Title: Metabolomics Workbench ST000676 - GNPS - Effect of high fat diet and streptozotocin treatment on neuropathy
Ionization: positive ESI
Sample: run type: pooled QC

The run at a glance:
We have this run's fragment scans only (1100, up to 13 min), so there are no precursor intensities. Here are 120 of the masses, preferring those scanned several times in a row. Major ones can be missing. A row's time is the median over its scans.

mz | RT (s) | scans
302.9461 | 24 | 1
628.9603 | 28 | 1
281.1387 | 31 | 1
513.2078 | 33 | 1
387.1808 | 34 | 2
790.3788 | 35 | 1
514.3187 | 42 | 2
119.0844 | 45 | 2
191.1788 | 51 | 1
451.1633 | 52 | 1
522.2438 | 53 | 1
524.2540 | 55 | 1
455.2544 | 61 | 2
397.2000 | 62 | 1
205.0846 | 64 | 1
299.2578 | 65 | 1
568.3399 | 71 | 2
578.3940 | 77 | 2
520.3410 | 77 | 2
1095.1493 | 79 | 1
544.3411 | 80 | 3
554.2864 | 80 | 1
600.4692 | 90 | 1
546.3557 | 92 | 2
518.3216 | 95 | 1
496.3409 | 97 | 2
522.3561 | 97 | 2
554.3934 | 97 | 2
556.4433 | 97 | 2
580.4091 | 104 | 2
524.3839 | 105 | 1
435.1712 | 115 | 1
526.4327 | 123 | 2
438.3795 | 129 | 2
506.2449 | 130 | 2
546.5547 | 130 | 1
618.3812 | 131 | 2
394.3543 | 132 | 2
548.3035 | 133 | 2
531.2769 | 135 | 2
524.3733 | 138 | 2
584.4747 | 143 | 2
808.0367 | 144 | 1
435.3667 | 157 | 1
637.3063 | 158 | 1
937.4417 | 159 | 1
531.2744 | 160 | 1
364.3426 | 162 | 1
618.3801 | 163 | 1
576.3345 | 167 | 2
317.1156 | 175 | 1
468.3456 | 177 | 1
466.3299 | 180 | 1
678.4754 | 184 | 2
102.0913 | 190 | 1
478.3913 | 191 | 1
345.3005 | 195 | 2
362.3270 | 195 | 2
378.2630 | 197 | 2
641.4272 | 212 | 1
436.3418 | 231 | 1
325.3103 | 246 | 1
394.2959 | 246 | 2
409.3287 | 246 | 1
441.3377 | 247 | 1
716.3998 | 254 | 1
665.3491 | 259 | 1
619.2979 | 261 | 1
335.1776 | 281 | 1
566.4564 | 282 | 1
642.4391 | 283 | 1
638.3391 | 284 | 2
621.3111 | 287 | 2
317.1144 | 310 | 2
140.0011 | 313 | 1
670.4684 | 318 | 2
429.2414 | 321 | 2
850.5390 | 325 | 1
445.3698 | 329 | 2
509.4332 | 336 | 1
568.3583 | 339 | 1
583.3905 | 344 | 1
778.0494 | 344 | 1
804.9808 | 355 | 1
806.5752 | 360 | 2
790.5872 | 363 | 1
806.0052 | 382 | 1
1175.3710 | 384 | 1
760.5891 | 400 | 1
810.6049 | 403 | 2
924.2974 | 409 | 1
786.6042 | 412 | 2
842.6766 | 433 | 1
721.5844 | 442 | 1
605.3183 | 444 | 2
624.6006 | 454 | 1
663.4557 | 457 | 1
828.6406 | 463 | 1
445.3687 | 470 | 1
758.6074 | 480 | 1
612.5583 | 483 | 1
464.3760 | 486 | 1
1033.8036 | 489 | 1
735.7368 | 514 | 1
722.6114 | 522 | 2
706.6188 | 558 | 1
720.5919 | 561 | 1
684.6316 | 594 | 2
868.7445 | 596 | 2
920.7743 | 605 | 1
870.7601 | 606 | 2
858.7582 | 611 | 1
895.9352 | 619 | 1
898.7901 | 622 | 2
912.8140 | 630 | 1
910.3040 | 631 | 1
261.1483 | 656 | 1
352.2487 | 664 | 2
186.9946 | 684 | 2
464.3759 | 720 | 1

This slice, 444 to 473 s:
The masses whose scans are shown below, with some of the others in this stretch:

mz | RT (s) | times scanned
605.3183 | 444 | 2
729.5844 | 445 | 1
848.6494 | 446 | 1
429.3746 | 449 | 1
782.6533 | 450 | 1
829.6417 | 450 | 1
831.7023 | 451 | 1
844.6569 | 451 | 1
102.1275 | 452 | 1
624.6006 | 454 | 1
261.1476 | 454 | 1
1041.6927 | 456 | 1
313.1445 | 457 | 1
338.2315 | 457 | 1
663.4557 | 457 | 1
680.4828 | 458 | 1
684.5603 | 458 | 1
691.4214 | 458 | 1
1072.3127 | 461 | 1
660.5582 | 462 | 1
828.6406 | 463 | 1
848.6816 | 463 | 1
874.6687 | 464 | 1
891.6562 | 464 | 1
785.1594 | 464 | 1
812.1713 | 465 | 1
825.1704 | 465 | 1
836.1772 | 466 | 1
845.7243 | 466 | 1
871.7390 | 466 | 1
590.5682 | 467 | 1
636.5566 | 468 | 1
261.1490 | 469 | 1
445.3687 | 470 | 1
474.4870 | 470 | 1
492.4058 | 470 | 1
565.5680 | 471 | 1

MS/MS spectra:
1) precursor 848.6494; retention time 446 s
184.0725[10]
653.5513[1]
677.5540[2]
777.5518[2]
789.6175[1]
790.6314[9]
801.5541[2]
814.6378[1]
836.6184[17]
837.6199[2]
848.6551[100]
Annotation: Ion formula probably C50H91NO7P+.

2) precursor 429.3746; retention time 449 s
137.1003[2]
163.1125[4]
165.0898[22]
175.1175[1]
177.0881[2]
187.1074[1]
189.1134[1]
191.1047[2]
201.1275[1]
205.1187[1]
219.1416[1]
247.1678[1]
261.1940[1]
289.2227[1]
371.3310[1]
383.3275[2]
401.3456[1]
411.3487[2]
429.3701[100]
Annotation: The ion is C29H49O2+. A better scan would help confirm this.
Peaks:
429.3701 C29H49O2+ precursor
383.3275 C27H43O+ (C2H6O lost)
371.3310 C26H43O+ (C3H6O lost)
247.1678 C16H23O2+
201.1275 C14H17O+
191.1047 C12H15O2+
165.0898 C10H13O2+
163.1125 C11H15O+

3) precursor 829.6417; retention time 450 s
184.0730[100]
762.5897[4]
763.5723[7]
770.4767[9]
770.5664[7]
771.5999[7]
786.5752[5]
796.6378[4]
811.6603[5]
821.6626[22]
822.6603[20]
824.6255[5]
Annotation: Ion formula probably C44H91N2NaO8P+. This ion alone may not settle the call.
Peaks:
770.5664 C41H82NNaO8P+ (C3H9N lost)

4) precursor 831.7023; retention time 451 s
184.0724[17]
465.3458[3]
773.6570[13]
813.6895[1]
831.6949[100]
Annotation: A weak lead: SM 42:1;O3, C47H95N2O7P, [M+H]+. A better scan would help confirm this.
Peaks:
831.6949 C47H96N2O7P+ precursor
773.6570 C44H90N2O6P+ (C3H6O lost)
465.3458 C23H50N2O5P+
184.0724 C5H15NO4P+

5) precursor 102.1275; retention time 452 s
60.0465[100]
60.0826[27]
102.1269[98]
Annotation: Ion formula probably C6H16N+. Much of the strong signal is not assigned to this ion.

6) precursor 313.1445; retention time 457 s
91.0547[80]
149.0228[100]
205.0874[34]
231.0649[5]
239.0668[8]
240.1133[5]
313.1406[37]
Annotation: Likely Benzyl butyl phthalate, CCCCOC(=O)c1ccccc1C(=O)OCc1ccccc1 or a close isomer (C19H20O4, [M+H]+). A better scan would help confirm this.
Peaks:
313.1406 C19H21O4+ precursor
231.0649 C13H11O4+ (C6H10 lost)
149.0228 C8H5O3+
91.0547 C7H7+

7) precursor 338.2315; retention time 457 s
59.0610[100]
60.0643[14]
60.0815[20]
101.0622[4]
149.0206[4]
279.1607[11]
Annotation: Fragments with one fitting formula: 60.0815 C3H10N+, 59.0610 C2H7N2+. No confident formula. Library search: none.

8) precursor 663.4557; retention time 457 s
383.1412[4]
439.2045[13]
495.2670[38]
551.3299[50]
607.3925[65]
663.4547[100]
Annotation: Level 2: Tris(2,4-di-tert-butylphenyl)phosphate | C42H63O4P | [M+H]+ | CC(C)(C)c1ccc(OP(=O)(Oc2ccc(C(C)(C)C)cc2C(C)(C)C)Oc2ccc(C(C)(C)C)cc2C(C)(C)C)c(C(C)(C)C)c1. Class: Organic phosphoric acids and derivatives.
Peaks:
663.4547 C42H64O4P+ precursor
607.3925 C38H56O4P+ (C4H8 lost)
551.3299 C34H48O4P+
495.2670 C30H40O4P+
439.2045 C26H32O4P+
383.1412 C22H24O4P+

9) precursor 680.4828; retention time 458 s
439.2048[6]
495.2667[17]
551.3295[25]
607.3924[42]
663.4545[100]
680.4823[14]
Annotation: Comes out with scan 8, and the two masses fit one molecule, C42H63O4P, as [M+H]+ there and [M+NH4]+ here. Tentatively Tris(2,4-di-tert-butylphenyl)phosphate, CC(C)(C)c1ccc(OP(=O)(Oc2ccc(C(C)(C)C)cc2C(C)(C)C)Oc2ccc(C(C)(C)C)cc2C(C)(C)C)c(C(C)(C)C)c1 (C42H63O4P, [M+NH4]+). Class: Organic phosphoric acids and derivatives.
Possible structures for C42H63O4P [M+NH4]+ (probability):
Tris(2,4-di-tert-butylphenyl)phosphate, CC(C)(C)c1ccc(OP(=O)(Oc2ccc(C(C)(C)C)cc2C(C)(C)C)Oc2ccc(C(C)(C)C)cc2C(C)(C)C)c(C(C)(C)C)c1 (0.61)
tris(3,5-ditert-butylphenyl) phosphate, CC(C)(C)c1cc(OP(=O)(Oc2cc(C(C)(C)C)cc(C(C)(C)C)c2)Oc2cc(C(C)(C)C)cc(C(C)(C)C)c2)cc(C(C)(C)C)c1 (0.04)
other (0.35)
Peaks:
680.4823 C42H67NO4P+ precursor
663.4545 C42H64O4P+ (NH3 lost)
607.3924 C38H56O4P+ (C4H11N lost)
551.3295 C34H48O4P+
495.2667 C30H40O4P+
439.2048 C26H32O4P+

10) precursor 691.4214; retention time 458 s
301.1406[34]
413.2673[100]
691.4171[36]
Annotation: Ion formula probably C40H60NaO8+. A better scan would help confirm this.

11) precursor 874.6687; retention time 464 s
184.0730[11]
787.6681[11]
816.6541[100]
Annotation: Ion formula probably C52H93NO7P+. Much of the strong signal is not assigned to this ion.

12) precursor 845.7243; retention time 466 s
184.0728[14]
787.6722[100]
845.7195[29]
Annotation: Likely the lipid HexCer 42:1;O3 (C48H93NO9, [M+NH4]+). A better scan would help confirm this.
Peaks:
845.7195 C48H97N2O9+ precursor
787.6722 C45H91N2O8+ (C3H6O lost)

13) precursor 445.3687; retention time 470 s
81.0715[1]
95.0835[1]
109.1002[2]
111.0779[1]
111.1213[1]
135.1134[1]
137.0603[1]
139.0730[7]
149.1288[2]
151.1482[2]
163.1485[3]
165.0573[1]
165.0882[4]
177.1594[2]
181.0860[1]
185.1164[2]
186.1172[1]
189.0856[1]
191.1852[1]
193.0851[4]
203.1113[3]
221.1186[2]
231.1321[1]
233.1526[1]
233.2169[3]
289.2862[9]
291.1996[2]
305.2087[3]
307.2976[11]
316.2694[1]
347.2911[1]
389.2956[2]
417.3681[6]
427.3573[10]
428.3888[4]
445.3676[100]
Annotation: The ion is C29H49O3+. A better scan would help confirm this.

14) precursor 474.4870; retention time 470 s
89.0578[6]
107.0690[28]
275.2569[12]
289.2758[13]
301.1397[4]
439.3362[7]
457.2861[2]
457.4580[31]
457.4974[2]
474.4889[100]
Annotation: Ion formula probably C29H64NO3+. A better scan would help confirm this.
Possible structures for C29H60O3 [M+NH4]+ (probability):
1-[2-(2-dodecoxyethoxy)ethoxy]tridecane, CCCCCCCCCCCCCOCCOCCOCCCCCCCCCCCC (0.28)
other (0.72)
Peaks:
474.4889 C29H64NO3+ precursor
457.4580 C29H61O3+ (NH3 lost)
275.2569 C16H35O3+
107.0690 C4H11O3+

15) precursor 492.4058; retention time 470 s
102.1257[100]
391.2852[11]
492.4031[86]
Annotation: Ion formula probably C30H54NO4+. A better scan would help confirm this. Much of the strong signal is not assigned to this ion.

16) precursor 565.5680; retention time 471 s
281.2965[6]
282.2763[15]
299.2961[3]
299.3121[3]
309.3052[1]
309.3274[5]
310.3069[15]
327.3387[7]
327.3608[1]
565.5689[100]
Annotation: Likely N-[2-(hexadecanoylamino)ethyl]octadecanamide, CCCCCCCCCCCCCCCCCC(=O)NCCNC(=O)CCCCCCCCCCCCCCC or a close isomer (C36H72N2O2, [M+H]+).
Peaks:
565.5689 C36H73N2O2+ precursor
327.3608 C22H47O+
327.3387 C20H43N2O+
309.3274 C20H41N2+
282.2763 C18H36NO+
281.2965 C18H37N2+

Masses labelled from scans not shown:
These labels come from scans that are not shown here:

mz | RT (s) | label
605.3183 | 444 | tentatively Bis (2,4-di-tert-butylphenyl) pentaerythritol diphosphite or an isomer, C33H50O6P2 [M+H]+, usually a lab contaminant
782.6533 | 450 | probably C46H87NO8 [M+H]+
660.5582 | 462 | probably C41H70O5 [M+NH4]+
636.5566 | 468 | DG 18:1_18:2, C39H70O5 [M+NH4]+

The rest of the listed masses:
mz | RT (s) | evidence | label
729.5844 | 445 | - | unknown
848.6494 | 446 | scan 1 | tentatively C50H91NO7P+
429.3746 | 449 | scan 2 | probably C29H49O2+
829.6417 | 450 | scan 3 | tentatively C44H91N2NaO8P+
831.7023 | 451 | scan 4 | tentatively SM 42:1;O3, C47H95N2O7P [M+H]+
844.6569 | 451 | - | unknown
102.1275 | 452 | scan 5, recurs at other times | tentatively C6H16N+ (the spectrum may be mixed) (perhaps background, or a peak's tail)
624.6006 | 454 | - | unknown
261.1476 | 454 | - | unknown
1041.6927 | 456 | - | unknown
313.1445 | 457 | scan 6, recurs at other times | likely Benzyl butyl phthalate or an isomer, C19H20O4 [M+H]+, usually a lab contaminant (perhaps background, or a peak's tail)
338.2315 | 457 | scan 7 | unknown
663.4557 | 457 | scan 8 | putatively Tris(2,4-di-tert-butylphenyl)phosphate, C42H63O4P [M+H]+, usually a lab contaminant
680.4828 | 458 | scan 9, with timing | probably [M+NH4]+ of the molecule that gives 663.4557 (putatively Tris(2,4-di-tert-butylphenyl)phosphate), usually a lab contaminant
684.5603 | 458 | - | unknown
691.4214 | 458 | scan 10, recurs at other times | tentatively C40H60NaO8+ (perhaps background, or a peak's tail)
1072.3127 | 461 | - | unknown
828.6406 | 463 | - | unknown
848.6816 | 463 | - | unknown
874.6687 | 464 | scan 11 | tentatively C52H93NO7P+ (the spectrum may be mixed)
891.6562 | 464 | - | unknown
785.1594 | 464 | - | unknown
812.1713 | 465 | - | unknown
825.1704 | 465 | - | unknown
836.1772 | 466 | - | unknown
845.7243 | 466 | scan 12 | likely HexCer 42:1;O3, C48H93NO9 [M+NH4]+
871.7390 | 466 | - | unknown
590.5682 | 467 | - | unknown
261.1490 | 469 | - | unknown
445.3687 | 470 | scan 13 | probably C29H49O3+
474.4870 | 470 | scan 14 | tentatively C29H64NO3+
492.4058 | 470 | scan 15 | tentatively C30H54NO4+ (the spectrum may be mixed)
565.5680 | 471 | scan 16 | likely N-[2-(hexadecanoylamino)ethyl]octadecanamide or an isomer, C36H72N2O2 [M+H]+, usually a lab contaminant

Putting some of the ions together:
- At 457 s, 2 masses probably come from one molecule, putatively Tris(2,4-di-tert-butylphenyl)phosphate (C42H63O4P), usually a lab contaminant: 663.4557 [M+H]+ and 680.4828 [M+NH4]+.